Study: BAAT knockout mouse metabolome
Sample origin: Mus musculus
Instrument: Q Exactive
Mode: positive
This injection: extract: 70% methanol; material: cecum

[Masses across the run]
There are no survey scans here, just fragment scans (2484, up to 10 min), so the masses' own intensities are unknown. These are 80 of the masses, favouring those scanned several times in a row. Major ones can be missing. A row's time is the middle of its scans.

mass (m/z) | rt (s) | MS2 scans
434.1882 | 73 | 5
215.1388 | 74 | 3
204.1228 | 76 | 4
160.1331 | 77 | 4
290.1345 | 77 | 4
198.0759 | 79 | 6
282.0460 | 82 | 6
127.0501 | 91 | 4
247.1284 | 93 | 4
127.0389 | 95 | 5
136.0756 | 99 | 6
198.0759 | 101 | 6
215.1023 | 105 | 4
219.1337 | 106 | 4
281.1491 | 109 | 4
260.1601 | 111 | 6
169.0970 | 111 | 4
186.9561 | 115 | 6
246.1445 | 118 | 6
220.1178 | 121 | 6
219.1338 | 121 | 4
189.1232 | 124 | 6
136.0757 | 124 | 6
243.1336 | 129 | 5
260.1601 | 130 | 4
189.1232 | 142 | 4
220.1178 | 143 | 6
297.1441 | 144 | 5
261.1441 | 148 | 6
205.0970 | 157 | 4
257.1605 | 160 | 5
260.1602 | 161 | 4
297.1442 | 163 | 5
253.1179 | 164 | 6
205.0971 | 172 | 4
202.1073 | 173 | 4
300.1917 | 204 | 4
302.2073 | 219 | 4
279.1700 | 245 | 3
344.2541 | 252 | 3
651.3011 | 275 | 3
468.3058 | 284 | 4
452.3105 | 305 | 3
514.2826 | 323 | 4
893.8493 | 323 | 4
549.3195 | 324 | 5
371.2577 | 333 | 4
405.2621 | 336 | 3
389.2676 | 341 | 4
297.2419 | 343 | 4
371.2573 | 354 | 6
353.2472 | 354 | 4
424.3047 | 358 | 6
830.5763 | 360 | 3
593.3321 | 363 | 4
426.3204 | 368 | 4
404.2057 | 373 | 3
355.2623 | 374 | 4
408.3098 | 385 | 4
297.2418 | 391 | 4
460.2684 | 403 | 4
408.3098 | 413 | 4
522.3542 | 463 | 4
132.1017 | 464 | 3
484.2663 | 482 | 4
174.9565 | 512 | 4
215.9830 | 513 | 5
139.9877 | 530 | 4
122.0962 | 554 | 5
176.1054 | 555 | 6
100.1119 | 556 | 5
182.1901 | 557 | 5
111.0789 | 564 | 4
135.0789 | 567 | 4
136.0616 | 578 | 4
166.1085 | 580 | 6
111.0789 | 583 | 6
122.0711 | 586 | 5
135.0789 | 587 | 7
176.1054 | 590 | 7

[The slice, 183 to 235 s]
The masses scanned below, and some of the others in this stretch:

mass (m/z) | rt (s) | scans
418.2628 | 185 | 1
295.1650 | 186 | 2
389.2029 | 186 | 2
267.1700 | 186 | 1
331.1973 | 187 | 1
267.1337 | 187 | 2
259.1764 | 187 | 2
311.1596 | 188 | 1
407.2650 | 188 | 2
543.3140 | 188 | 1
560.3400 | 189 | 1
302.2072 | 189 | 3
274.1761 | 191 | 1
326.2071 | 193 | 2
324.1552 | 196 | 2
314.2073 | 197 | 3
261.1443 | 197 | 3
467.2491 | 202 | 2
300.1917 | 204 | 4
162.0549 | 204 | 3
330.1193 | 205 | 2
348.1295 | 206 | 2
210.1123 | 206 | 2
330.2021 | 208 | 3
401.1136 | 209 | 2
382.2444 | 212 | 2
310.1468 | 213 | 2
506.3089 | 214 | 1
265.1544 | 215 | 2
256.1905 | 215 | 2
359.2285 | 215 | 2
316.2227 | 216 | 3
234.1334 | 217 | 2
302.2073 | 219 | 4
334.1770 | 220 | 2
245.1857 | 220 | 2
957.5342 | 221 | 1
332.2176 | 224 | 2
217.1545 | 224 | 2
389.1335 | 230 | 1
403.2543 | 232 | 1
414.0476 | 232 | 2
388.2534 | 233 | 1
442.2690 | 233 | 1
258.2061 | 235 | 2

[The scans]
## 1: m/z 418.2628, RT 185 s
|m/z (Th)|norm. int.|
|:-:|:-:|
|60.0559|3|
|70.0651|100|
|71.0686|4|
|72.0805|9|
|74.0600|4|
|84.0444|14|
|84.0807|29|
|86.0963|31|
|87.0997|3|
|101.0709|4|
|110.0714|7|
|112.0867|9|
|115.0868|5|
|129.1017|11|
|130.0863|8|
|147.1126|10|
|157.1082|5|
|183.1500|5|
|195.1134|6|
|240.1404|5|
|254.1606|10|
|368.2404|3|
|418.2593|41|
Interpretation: Fragments with one fitting formula: 147.1126 C6H15N2O2+, 130.0863 C6H12NO2+, 129.1017 C6H13N2O+, 115.0868 C5H11N2O+, 112.0867 C5H10N3+, 110.0714 C5H8N3+, 86.0963 C5H12N+, 84.0807 C5H10N+, 84.0444 C4H6NO+, 72.0805 C4H10N+, 70.0651 C4H8N+. Formula: undetermined. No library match.

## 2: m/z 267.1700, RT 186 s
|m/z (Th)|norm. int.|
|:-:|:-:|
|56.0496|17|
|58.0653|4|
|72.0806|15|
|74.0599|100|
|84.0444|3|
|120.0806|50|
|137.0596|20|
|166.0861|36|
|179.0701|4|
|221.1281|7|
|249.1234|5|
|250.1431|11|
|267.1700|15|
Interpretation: [M+H]+ of C14H22N2O3; best candidate, uncertain: COc1cc(CCC(=O)NCCCCN)ccc1O. (p = 0.53). Class: Phenols.
Possible structures for C14H22N2O3 [M+H]+ (probability):
COc1cc(CCC(=O)NCCCCN)ccc1O 53%
COc1ccc(CCC(=O)NCCCCN)cc1O (in silico) 3%
none of these 44%
Fragment ions:
m/z 56.0496 C3H6N+
m/z 58.0653 C3H8N+
m/z 72.0806 C4H10N+ (loss of C10H13NO3)
m/z 74.0599 C3H8NO+ (loss of C11H15NO2)
m/z 120.0806 C8H10N+ (loss of C6H13NO3)
m/z 137.0596 C8H9O2+ (loss of C6H14N2O)
m/z 166.0861 C9H12NO2+ (loss of C5H11NO)
m/z 221.1281 C12H17N2O2+ (loss of C2H6O)
m/z 250.1431 C14H20NO3+ (loss of NH3)
m/z 267.1700 C14H23N2O3+ (precursor)

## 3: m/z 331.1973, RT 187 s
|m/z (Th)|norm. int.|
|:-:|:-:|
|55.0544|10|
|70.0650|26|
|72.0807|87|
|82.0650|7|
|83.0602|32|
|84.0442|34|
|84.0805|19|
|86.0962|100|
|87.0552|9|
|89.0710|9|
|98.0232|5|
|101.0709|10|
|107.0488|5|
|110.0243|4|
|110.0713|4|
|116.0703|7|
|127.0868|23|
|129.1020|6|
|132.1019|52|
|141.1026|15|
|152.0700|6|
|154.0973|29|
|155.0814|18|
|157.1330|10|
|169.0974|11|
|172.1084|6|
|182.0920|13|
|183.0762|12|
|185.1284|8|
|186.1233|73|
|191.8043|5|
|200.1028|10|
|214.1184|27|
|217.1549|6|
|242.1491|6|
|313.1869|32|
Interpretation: Tentatively Asn-Val-Val, CC(C)C(NC(=O)C(NC(=O)C(N)CC(N)=O)C(C)C)C(=O)O or a related isomer (C14H26N4O5, [M+H]+). (p = 0.51). Class: Polypeptides.
Possible structures for C14H26N4O5 [M+H]+ (probability):
Asn-Val-Val, CC(C)C(NC(=O)C(NC(=O)C(N)CC(N)=O)C(C)C)C(=O)O 35%
Gln-Ala-Leu, CC(C)CC(NC(=O)C(C)NC(=O)C(N)CCC(N)=O)C(=O)O 4%
none of these 61%
Fragment ions:
m/z 55.0544 C4H7+
m/z 70.0650 C4H8N+
m/z 72.0807 C4H10N+
m/z 82.0650 C5H8N+
m/z 83.0602 C4H7N2+
m/z 84.0442 C4H6NO+
m/z 84.0805 C5H10N+
m/z 86.0962 C5H12N+
m/z 87.0552 C3H7N2O+
m/z 89.0710 C3H9N2O+
m/z 98.0232 C4H4NO2+
m/z 101.0709 C4H9N2O+
m/z 107.0488 C7H7O+
m/z 110.0243 C5H4NO2+
m/z 110.0713 C5H8N3+
m/z 116.0703 C5H10NO2+
m/z 127.0868 C6H11N2O+
m/z 129.1020 C6H13N2O+
m/z 132.1019 C6H14NO2+ (loss of C8H13N3O3)
m/z 141.1026 C7H13N2O+ (loss of C7H14N2O4)
m/z 152.0700 C8H10NO2+ (loss of C6H17N3O3)
m/z 154.0973 C7H12N3O+ (loss of C7H15NO4)
m/z 155.0814 C7H11N2O2+ (loss of C7H16N2O3)
m/z 157.1330 C8H17N2O+ (loss of C6H10N2O4)
m/z 169.0974 C8H13N2O2+ (loss of C6H14N2O3)
m/z 172.1084 C7H14N3O2+ (loss of C7H13NO3)
m/z 182.0920 C8H12N3O2+ (loss of C6H15NO3)
m/z 183.0762 C8H11N2O3+ (loss of C6H16N2O2)
m/z 185.1284 C9H17N2O2+ (loss of C5H10N2O3)
m/z 186.1233 C8H16N3O2+ (loss of C6H11NO3)
m/z 200.1028 C8H14N3O3+ (loss of C6H13NO2)
m/z 214.1184 C9H16N3O3+ (loss of C5H11NO2)
m/z 217.1549 C10H21N2O3+ (loss of C4H6N2O2)
m/z 242.1491 C11H20N3O3+ (loss of C3H7NO2)
m/z 313.1869 C14H25N4O4+ (loss of H2O)

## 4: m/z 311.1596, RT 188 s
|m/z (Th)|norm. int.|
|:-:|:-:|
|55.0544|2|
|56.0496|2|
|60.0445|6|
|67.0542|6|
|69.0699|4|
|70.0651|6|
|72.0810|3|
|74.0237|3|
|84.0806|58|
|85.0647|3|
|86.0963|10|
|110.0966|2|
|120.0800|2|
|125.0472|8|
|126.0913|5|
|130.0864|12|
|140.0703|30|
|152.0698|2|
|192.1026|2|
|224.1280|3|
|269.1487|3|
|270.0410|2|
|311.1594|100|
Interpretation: C15H23N2O5+; most likely C15H22N2O5 as [M+H]+. No structure assigned. (p = 0.87). Class: Carboxylic acids and derivatives.
Fragment ions:
m/z 60.0445 C2H6NO+
m/z 67.0542 C5H7+
m/z 69.0699 C5H9+
m/z 70.0651 C4H8N+
m/z 72.0810 C4H10N+
m/z 74.0237 C2H4NO2+
m/z 84.0806 C5H10N+
m/z 85.0647 C5H9O+
m/z 86.0963 C5H12N+
m/z 120.0800 C8H10N+ (loss of C7H13NO5)
m/z 125.0472 C6H7NO2+•
m/z 126.0913 C7H12NO+ (loss of C8H11NO4)
m/z 130.0864 C6H12NO2+ (loss of C9H11NO3)
m/z 140.0703 C7H10NO2+ (loss of C8H13NO3)
m/z 224.1280 C12H18NO3+ (loss of C3H5NO2)
m/z 269.1487 C13H21N2O4+ (loss of C2H2O)
m/z 311.1594 C15H23N2O5+ (precursor)

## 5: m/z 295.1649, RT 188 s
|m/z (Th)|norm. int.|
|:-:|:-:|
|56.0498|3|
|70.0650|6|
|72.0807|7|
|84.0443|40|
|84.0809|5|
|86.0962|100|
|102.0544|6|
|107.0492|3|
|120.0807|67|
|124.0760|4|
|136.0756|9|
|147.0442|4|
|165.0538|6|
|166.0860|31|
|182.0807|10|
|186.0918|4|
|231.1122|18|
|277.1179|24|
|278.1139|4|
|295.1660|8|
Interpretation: C15H23N2O4+; most likely C15H22N2O4 as [M+H]+. No structure assigned. (p = 0.97). Class: Carboxylic acids and derivatives.
Possible structures for C15H22N2O4 [M+H]+ (probability):
H-Leu-Tyr-OH, CC(C)CC(N)C(=O)NC(Cc1ccc(O)cc1)C(=O)O 19%
Ile-Tyr, CCC(C)C(N)C(=O)NC(Cc1ccc(O)cc1)C(=O)O 6%
none of these 75%
Fragment ions:
m/z 70.0650 C4H8N+
m/z 72.0807 C4H10N+
m/z 84.0443 C4H6NO+
m/z 84.0809 C5H10N+
m/z 86.0962 C5H12N+
m/z 102.0544 C4H8NO2+ (loss of C11H15NO2)
m/z 120.0807 C8H10N+ (loss of C7H13NO4)
m/z 136.0756 C8H10NO+ (loss of C7H13NO3)
m/z 165.0538 C9H9O3+ (loss of C6H14N2O)
m/z 166.0860 C9H12NO2+ (loss of C6H11NO2)
m/z 182.0807 C9H12NO3+ (loss of C6H11NO)
m/z 186.0918 C12H12NO+
m/z 231.1122 C13H15N2O2+
m/z 295.1660 C15H23N2O4+ (precursor)

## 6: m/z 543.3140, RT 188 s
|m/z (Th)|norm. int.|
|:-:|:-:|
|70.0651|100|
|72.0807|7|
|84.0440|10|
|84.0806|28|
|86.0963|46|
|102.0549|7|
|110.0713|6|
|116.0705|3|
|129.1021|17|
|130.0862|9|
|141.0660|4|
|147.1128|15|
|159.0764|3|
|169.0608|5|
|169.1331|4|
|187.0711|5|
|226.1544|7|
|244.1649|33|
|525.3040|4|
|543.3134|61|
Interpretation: C24H43N6O8+; most likely C24H42N6O8 as [M+H]+. No structure assigned. (p = 0.78).
Fragment ions:
m/z 70.0651 C4H8N+
m/z 72.0807 C4H10N+
m/z 84.0440 C4H6NO+
m/z 84.0806 C5H10N+
m/z 86.0963 C5H12N+
m/z 102.0549 C4H8NO2+
m/z 110.0713 C5H8N3+
m/z 129.1021 C6H13N2O+
m/z 130.0862 C6H12NO2+
m/z 147.1128 C6H15N2O2+
m/z 169.0608 C7H9N2O3+
m/z 169.1331 C9H17N2O+
m/z 187.0711 C7H11N2O4+
m/z 226.1544 C11H20N3O2+
m/z 244.1649 C11H22N3O3+
m/z 525.3040 C24H41N6O7+ (loss of H2O)
m/z 543.3134 C24H43N6O8+ (precursor)

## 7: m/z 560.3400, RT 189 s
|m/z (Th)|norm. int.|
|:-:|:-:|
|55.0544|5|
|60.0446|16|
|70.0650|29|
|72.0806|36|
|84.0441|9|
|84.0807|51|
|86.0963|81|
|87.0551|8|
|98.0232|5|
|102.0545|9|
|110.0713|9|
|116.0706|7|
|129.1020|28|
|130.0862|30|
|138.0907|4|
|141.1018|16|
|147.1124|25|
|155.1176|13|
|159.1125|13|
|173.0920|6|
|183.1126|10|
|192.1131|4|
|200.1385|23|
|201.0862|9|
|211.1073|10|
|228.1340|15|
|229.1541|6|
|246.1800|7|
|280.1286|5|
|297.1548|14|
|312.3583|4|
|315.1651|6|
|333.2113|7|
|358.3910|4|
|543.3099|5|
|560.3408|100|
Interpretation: Appears at about the same time as scan 6, and the two masses fit one molecule, C24H42N6O8, as [M+H]+ there and [M+NH4]+ here. The ion is then C24H46N7O8+.
Fragment ions:
m/z 55.0544 C4H7+
m/z 60.0446 C2H6NO+
m/z 70.0650 C4H8N+
m/z 72.0806 C4H10N+
m/z 84.0441 C4H6NO+
m/z 84.0807 C5H10N+
m/z 86.0963 C5H12N+
m/z 87.0551 C3H7N2O+
m/z 98.0232 C4H4NO2+
m/z 102.0545 C4H8NO2+
m/z 110.0713 C5H8N3+
m/z 116.0706 C5H10NO2+
m/z 129.1020 C6H13N2O+
m/z 130.0862 C6H12NO2+
m/z 138.0907 C8H12NO+
m/z 141.1018 C7H13N2O+
m/z 147.1124 C6H15N2O2+
m/z 155.1176 C8H15N2O+
m/z 159.1125 C7H15N2O2+
m/z 173.0920 C7H13N2O3+
m/z 183.1126 C9H15N2O2+
m/z 192.1131 C10H14N3O+
m/z 200.1385 C9H18N3O2+
m/z 201.0862 C8H13N2O4+
m/z 211.1073 C10H15N2O3+
m/z 228.1340 C10H18N3O3+
m/z 229.1541 C11H21N2O3+
m/z 246.1800 C11H24N3O3+
m/z 280.1286 C13H18N3O4+
m/z 315.1651 C13H23N4O5+
m/z 560.3408 C24H46N7O8+ (precursor)

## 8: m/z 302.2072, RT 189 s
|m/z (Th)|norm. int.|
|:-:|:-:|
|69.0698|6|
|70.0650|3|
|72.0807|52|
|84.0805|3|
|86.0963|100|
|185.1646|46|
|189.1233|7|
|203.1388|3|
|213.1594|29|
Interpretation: Tentatively Ile-Val-Ala, CCC(C)C(N)C(=O)NC(C(=O)NC(C)C(=O)O)C(C)C or a related isomer (C14H27N3O4, [M+H]+). (p = 0.51). Class: Polypeptides.
Possible structures for C14H27N3O4 [M+H]+ (probability):
Ile-Val-Ala, CCC(C)C(N)C(=O)NC(C(=O)NC(C)C(=O)O)C(C)C 24%
Val-Ile-Ala, CCC(C)C(NC(=O)C(N)C(C)C)C(=O)NC(C)C(=O)O 4%
Leu-Val-Ala, CC(C)CC(N)C(=O)NC(C(=O)NC(C)C(=O)O)C(C)C 3%
none of these 69%
Fragment ions:
m/z 69.0698 C5H9+
m/z 72.0807 C4H10N+
m/z 86.0963 C5H12N+
m/z 185.1646 C10H21N2O+ (loss of C4H7NO3)
m/z 189.1233 C8H17N2O3+ (loss of C6H11NO)
m/z 213.1594 C11H21N2O2+ (loss of C3H7NO2)

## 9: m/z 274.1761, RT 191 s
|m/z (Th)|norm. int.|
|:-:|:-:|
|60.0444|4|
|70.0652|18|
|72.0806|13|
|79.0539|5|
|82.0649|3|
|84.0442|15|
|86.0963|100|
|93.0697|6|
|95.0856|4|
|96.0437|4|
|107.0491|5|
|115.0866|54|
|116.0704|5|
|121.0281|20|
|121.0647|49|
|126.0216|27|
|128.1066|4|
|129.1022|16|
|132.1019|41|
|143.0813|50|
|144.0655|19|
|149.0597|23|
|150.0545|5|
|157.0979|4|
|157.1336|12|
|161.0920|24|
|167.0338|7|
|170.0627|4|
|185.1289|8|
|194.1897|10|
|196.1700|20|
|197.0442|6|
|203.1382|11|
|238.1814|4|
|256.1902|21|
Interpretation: C12H24N3O4+; most likely C12H23N3O4 as [M+H]+. No structure assigned. (p = 0.88).
Fragment ions:
m/z 60.0444 C2H6NO+
m/z 70.0652 C4H8N+
m/z 72.0806 C4H10N+
m/z 79.0539 C6H7+ (loss of C6H17N3O4)
m/z 84.0442 C4H6NO+ (loss of C8H18N2O3)
m/z 86.0963 C5H12N+ (loss of C7H12N2O4)
m/z 93.0697 C7H9+ (loss of C5H15N3O4)
m/z 96.0437 C5H6NO+ (loss of C7H18N2O3)
m/z 107.0491 C7H7O+
m/z 115.0866 C5H11N2O+ (loss of C7H13NO3)
m/z 116.0704 C5H10NO2+ (loss of C7H14N2O2)
m/z 121.0281 C7H5O2+
m/z 121.0647 C8H9O+
m/z 128.1066 C7H14NO+ (loss of C5H10N2O3)
m/z 129.1022 C6H13N2O+ (loss of C6H11NO3)
m/z 132.1019 C6H14NO2+ (loss of C6H10N2O2)
m/z 143.0813 C6H11N2O2+ (loss of C6H13NO2)
m/z 144.0655 C6H10NO3+ (loss of C6H14N2O)
m/z 149.0597 C9H9O2+
m/z 150.0545 C8H8NO2+
m/z 157.1336 C8H17N2O+ (loss of C4H7NO3)
m/z 161.0920 C6H13N2O3+ (loss of C6H11NO)
m/z 185.1289 C9H17N2O2+ (loss of C3H7NO2)
m/z 203.1382 C9H19N2O3+ (loss of C3H5NO)

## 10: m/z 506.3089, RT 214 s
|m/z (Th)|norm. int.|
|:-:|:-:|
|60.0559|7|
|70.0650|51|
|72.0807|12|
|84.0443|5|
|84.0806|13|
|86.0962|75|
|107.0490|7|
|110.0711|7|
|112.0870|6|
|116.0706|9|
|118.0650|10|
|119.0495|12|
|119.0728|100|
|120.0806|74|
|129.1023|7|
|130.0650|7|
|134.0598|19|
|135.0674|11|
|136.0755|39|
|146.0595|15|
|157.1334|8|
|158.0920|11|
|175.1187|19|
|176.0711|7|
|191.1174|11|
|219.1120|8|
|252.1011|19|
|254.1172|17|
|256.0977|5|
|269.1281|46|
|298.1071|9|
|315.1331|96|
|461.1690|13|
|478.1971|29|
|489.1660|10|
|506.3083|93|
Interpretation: Fragments with one fitting formula: 158.0920 C6H12N3O2+, 157.1334 C8H17N2O+, 136.0755 C8H10NO+, 130.0650 C9H8N+, 129.1023 C6H13N2O+, 120.0806 C8H10N+, 118.0650 C8H8N+, 116.0706 C5H10NO2+, 112.0870 C5H10N3+, 110.0711 C5H8N3+, 107.0490 C7H7O+, 86.0962 C5H12N+, 84.0806 C5H10N+, 72.0807 C4H10N+, 70.0650 C4H8N+. Formula: undetermined. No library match.

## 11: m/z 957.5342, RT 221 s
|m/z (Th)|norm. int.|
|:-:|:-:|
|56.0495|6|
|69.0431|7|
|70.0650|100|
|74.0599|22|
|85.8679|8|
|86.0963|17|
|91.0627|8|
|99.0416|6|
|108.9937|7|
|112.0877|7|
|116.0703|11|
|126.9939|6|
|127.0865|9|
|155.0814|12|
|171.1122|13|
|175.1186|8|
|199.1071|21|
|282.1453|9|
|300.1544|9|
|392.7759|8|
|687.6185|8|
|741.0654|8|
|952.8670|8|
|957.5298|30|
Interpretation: Best ion formula, uncertain: C44H74N10NaO12+. This ion alone may not settle the call. (p = 0.65).
Fragment ions:
m/z 56.0495 C3H6N+
m/z 70.0650 C4H8N+
m/z 74.0599 C3H8NO+
m/z 86.0963 C5H12N+
m/z 116.0703 C5H10NO2+
m/z 127.0865 C6H11N2O+
m/z 155.0814 C7H11N2O2+
m/z 171.1122 C8H15N2O2+
m/z 175.1186 C6H15N4O2+
m/z 199.1071 C9H15N2O3+
m/z 957.5298 C44H74N10NaO12+ (precursor)

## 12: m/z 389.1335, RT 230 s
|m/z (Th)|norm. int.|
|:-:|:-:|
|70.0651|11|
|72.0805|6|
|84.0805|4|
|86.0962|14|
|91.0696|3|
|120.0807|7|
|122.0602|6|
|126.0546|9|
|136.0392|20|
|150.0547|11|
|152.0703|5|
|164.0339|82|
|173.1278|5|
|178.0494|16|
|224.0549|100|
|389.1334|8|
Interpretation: C19H21N2O7+; most likely C19H20N2O7 as [M+H]+. No structure assigned. (p = 0.95). Class: Carboxylic acids and derivatives.
Fragment ions:
m/z 70.0651 C4H8N+
m/z 72.0805 C4H10N+
m/z 86.0962 C5H12N+
m/z 120.0807 C8H10N+
m/z 122.0602 C7H8NO+
m/z 126.0546 C6H8NO2+
m/z 136.0392 C7H6NO2+
m/z 150.0547 C8H8NO2+
m/z 152.0703 C8H10NO2+
m/z 164.0339 C8H6NO3+
m/z 178.0494 C9H8NO3+
m/z 224.0549 C10H10NO5+ (loss of C9H11NO2)
m/z 389.1334 C19H21N2O7+ (precursor)

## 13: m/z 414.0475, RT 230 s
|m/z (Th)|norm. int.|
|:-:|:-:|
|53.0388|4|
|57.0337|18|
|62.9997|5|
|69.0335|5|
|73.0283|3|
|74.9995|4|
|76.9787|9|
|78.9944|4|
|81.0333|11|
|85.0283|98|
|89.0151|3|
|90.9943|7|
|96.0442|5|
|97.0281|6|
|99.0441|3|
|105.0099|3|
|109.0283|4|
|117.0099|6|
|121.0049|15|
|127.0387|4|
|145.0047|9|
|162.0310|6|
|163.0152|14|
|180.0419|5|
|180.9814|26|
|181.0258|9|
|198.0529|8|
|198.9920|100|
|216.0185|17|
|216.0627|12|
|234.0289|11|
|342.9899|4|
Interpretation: Formula C12H19Cl3O8, ion [M+NH4]+. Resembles Sucralose (OCC1OC(OC2(CCl)OC(CCl)C(O)C2O)C(O)C(O)C1Cl) but not peak for peak; possibly an isomer. Class: Organooxygen compounds.
Fragment ions:
m/z 85.0283 C4H5O2+
m/z 90.9943 C3H4ClO+
m/z 121.0049 C4H6ClO2+
m/z 127.0387 C6H7O3+
m/z 145.0047 C6H6ClO2+
m/z 163.0152 C6H8ClO3+
m/z 180.0419 C6H11ClNO3+
m/z 180.9814 C6H7Cl2O2+
m/z 181.0258 C6H10ClO4+
m/z 198.0529 C6H13ClNO4+
m/z 198.9920 C6H9Cl2O3+
m/z 216.0185 C6H12Cl2NO3+ (loss of C6H11ClO5)
m/z 216.0627 C6H15ClNO5+ (loss of C6H8Cl2O3)
m/z 234.0289 C6H14Cl2NO4+ (loss of C6H9ClO4)
m/z 342.9899 C12H14Cl3O5+

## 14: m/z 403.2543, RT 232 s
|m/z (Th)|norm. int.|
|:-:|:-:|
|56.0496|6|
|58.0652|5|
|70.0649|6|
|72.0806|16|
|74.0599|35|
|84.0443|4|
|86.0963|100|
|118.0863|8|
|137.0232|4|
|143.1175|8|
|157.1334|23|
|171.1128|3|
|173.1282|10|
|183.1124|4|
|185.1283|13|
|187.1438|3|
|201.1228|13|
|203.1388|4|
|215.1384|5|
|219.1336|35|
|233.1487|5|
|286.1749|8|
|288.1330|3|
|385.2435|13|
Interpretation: Best ion formula, uncertain: C18H35N4O6+. (p = 0.60).
Fragment ions:
m/z 56.0496 C3H6N+
m/z 58.0652 C3H8N+
m/z 70.0649 C4H8N+
m/z 72.0806 C4H10N+
m/z 74.0599 C3H8NO+
m/z 86.0963 C5H12N+
m/z 118.0863 C5H12NO2+
m/z 143.1175 C7H15N2O+
m/z 157.1334 C8H17N2O+
m/z 173.1282 C8H17N2O2+
m/z 185.1283 C9H17N2O2+
m/z 201.1228 C9H17N2O3+
m/z 215.1384 C10H19N2O3+ (loss of C8H16N2O3)
m/z 219.1336 C9H19N2O4+ (loss of C9H16N2O2)
m/z 233.1487 C10H21N2O4+ (loss of C8H14N2O2)
m/z 286.1749 C13H24N3O4+ (loss of C5H11NO2)
m/z 385.2435 C18H33N4O5+ (loss of H2O)

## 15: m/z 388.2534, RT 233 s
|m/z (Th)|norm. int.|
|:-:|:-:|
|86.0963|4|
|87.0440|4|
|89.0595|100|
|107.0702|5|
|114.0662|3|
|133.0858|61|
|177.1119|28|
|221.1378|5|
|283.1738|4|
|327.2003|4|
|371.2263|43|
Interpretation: [M+NH4]+ of C16H34O9: Octaethylene glycol, OCCOCCOCCOCCOCCOCCOCCOCCO. (p = 0.91). Class: Organooxygen compounds.
Possible structures for C16H34O9 [M+NH4]+ (probability):
Octaethylene glycol, OCCOCCOCCOCCOCCOCCOCCOCCO 91%
none of these 9%
Fragment ions:
m/z 87.0440 C4H7O2+
m/z 89.0595 C4H9O2+
m/z 107.0702 C4H11O3+
m/z 133.0858 C6H13O3+
m/z 177.1119 C8H17O4+
m/z 283.1738 C12H27O7+ (loss of C4H11NO2)
m/z 327.2003 C14H31O8+ (loss of C2H7NO)
m/z 371.2263 C16H35O9+ (loss of NH3)

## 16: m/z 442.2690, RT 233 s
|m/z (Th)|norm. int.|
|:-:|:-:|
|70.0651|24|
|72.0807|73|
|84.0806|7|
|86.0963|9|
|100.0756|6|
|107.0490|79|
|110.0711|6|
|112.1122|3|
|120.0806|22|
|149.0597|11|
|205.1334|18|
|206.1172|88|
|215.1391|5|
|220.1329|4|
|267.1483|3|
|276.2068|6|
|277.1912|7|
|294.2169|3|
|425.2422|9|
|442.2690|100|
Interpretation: C25H36N3O4+; most likely C25H35N3O4 as [M+H]+. No structure assigned. (p = 0.97). Class: Phenols.
Possible structures for C25H35N3O4 [M+H]+ (probability):
NCCCCN(CCCNC(=O)CCc1ccc(O)cc1)C(=O)CCc1ccc(O)cc1 (in silico) 17%
O=C(CCc1ccc(O)cc1)NCCCCNCCCNC(=O)CCc1ccc(O)cc1 (in silico) 3%
none of these 80%
Fragment ions:
m/z 70.0651 C4H8N+
m/z 72.0807 C4H10N+
m/z 84.0806 C5H10N+
m/z 86.0963 C5H12N+
m/z 100.0756 C5H10NO+
m/z 107.0490 C7H7O+
m/z 110.0711 C5H8N3+
m/z 120.0806 C8H10N+
m/z 149.0597 C9H9O2+
m/z 205.1334 C12H17N2O+
m/z 206.1172 C12H16NO2+
m/z 215.1391 C10H19N2O3+
m/z 220.1329 C13H18NO2+
m/z 276.2068 C16H26N3O+ (loss of C9H10O3)
m/z 277.1912 C16H25N2O2+ (loss of C9H11NO2)
m/z 425.2422 C25H33N2O4+ (loss of NH3)
m/z 442.2690 C25H36N3O4+ (precursor)

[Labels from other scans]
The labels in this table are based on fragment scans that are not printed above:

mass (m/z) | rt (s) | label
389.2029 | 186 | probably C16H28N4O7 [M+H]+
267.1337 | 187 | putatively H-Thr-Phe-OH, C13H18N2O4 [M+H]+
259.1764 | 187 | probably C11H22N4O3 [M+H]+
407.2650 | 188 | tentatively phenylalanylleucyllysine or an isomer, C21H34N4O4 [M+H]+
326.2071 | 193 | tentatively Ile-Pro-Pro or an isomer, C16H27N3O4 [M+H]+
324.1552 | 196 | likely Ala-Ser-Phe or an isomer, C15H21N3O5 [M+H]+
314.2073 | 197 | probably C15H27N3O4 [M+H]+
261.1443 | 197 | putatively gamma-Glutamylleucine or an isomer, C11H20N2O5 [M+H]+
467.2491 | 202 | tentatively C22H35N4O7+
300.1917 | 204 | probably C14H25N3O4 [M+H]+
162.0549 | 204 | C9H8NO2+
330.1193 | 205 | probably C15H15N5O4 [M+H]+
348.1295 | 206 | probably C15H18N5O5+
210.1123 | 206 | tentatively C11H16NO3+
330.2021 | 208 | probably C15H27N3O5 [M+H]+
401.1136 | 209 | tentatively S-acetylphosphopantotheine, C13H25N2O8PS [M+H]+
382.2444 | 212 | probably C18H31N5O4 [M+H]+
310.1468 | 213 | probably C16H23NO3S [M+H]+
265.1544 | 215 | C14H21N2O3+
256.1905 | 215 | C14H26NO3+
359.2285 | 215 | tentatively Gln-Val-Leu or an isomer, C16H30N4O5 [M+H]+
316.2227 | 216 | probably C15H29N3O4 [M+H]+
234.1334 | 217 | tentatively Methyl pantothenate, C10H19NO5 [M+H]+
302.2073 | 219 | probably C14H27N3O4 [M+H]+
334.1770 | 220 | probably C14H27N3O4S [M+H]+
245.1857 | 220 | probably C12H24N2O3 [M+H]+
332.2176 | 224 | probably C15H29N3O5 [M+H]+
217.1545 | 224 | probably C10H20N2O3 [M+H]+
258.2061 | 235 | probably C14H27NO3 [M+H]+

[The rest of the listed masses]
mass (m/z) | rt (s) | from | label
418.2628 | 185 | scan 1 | unlabelled
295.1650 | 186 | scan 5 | probably C15H22N2O4 [M+H]+
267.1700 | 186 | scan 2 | tentatively COc1cc(CCC(=O)NCCCCN)ccc1O, C14H22N2O3 [M+H]+
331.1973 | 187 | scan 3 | tentatively Asn-Val-Val or an isomer, C14H26N4O5 [M+H]+
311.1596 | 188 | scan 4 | probably C15H22N2O5 [M+H]+
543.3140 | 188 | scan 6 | probably C24H42N6O8 [M+H]+
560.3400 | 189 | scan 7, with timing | probably [M+NH4]+ of the molecule that gives 543.3140 (C24H42N6O8)
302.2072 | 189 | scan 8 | tentatively Ile-Val-Ala or an isomer, C14H27N3O4 [M+H]+
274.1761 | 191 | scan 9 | probably C12H23N3O4 [M+H]+
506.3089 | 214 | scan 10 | unlabelled
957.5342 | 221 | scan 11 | tentatively C44H74N10NaO12+
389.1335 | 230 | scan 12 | probably C19H20N2O7 [M+H]+
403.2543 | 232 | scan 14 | tentatively C18H35N4O6+
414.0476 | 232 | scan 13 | tentatively Sucralose or an isomer, C12H19Cl3O8 [M+NH4]+
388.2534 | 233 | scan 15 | Octaethylene glycol, C16H34O9 [M+NH4]+, usually a lab contaminant
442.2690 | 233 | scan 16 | probably C25H35N3O4 [M+H]+

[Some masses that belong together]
- At 188 s, 2 masses probably come from one molecule, C24H42N6O8: 543.3140 [M+H]+ and 560.3400 [M+NH4]+.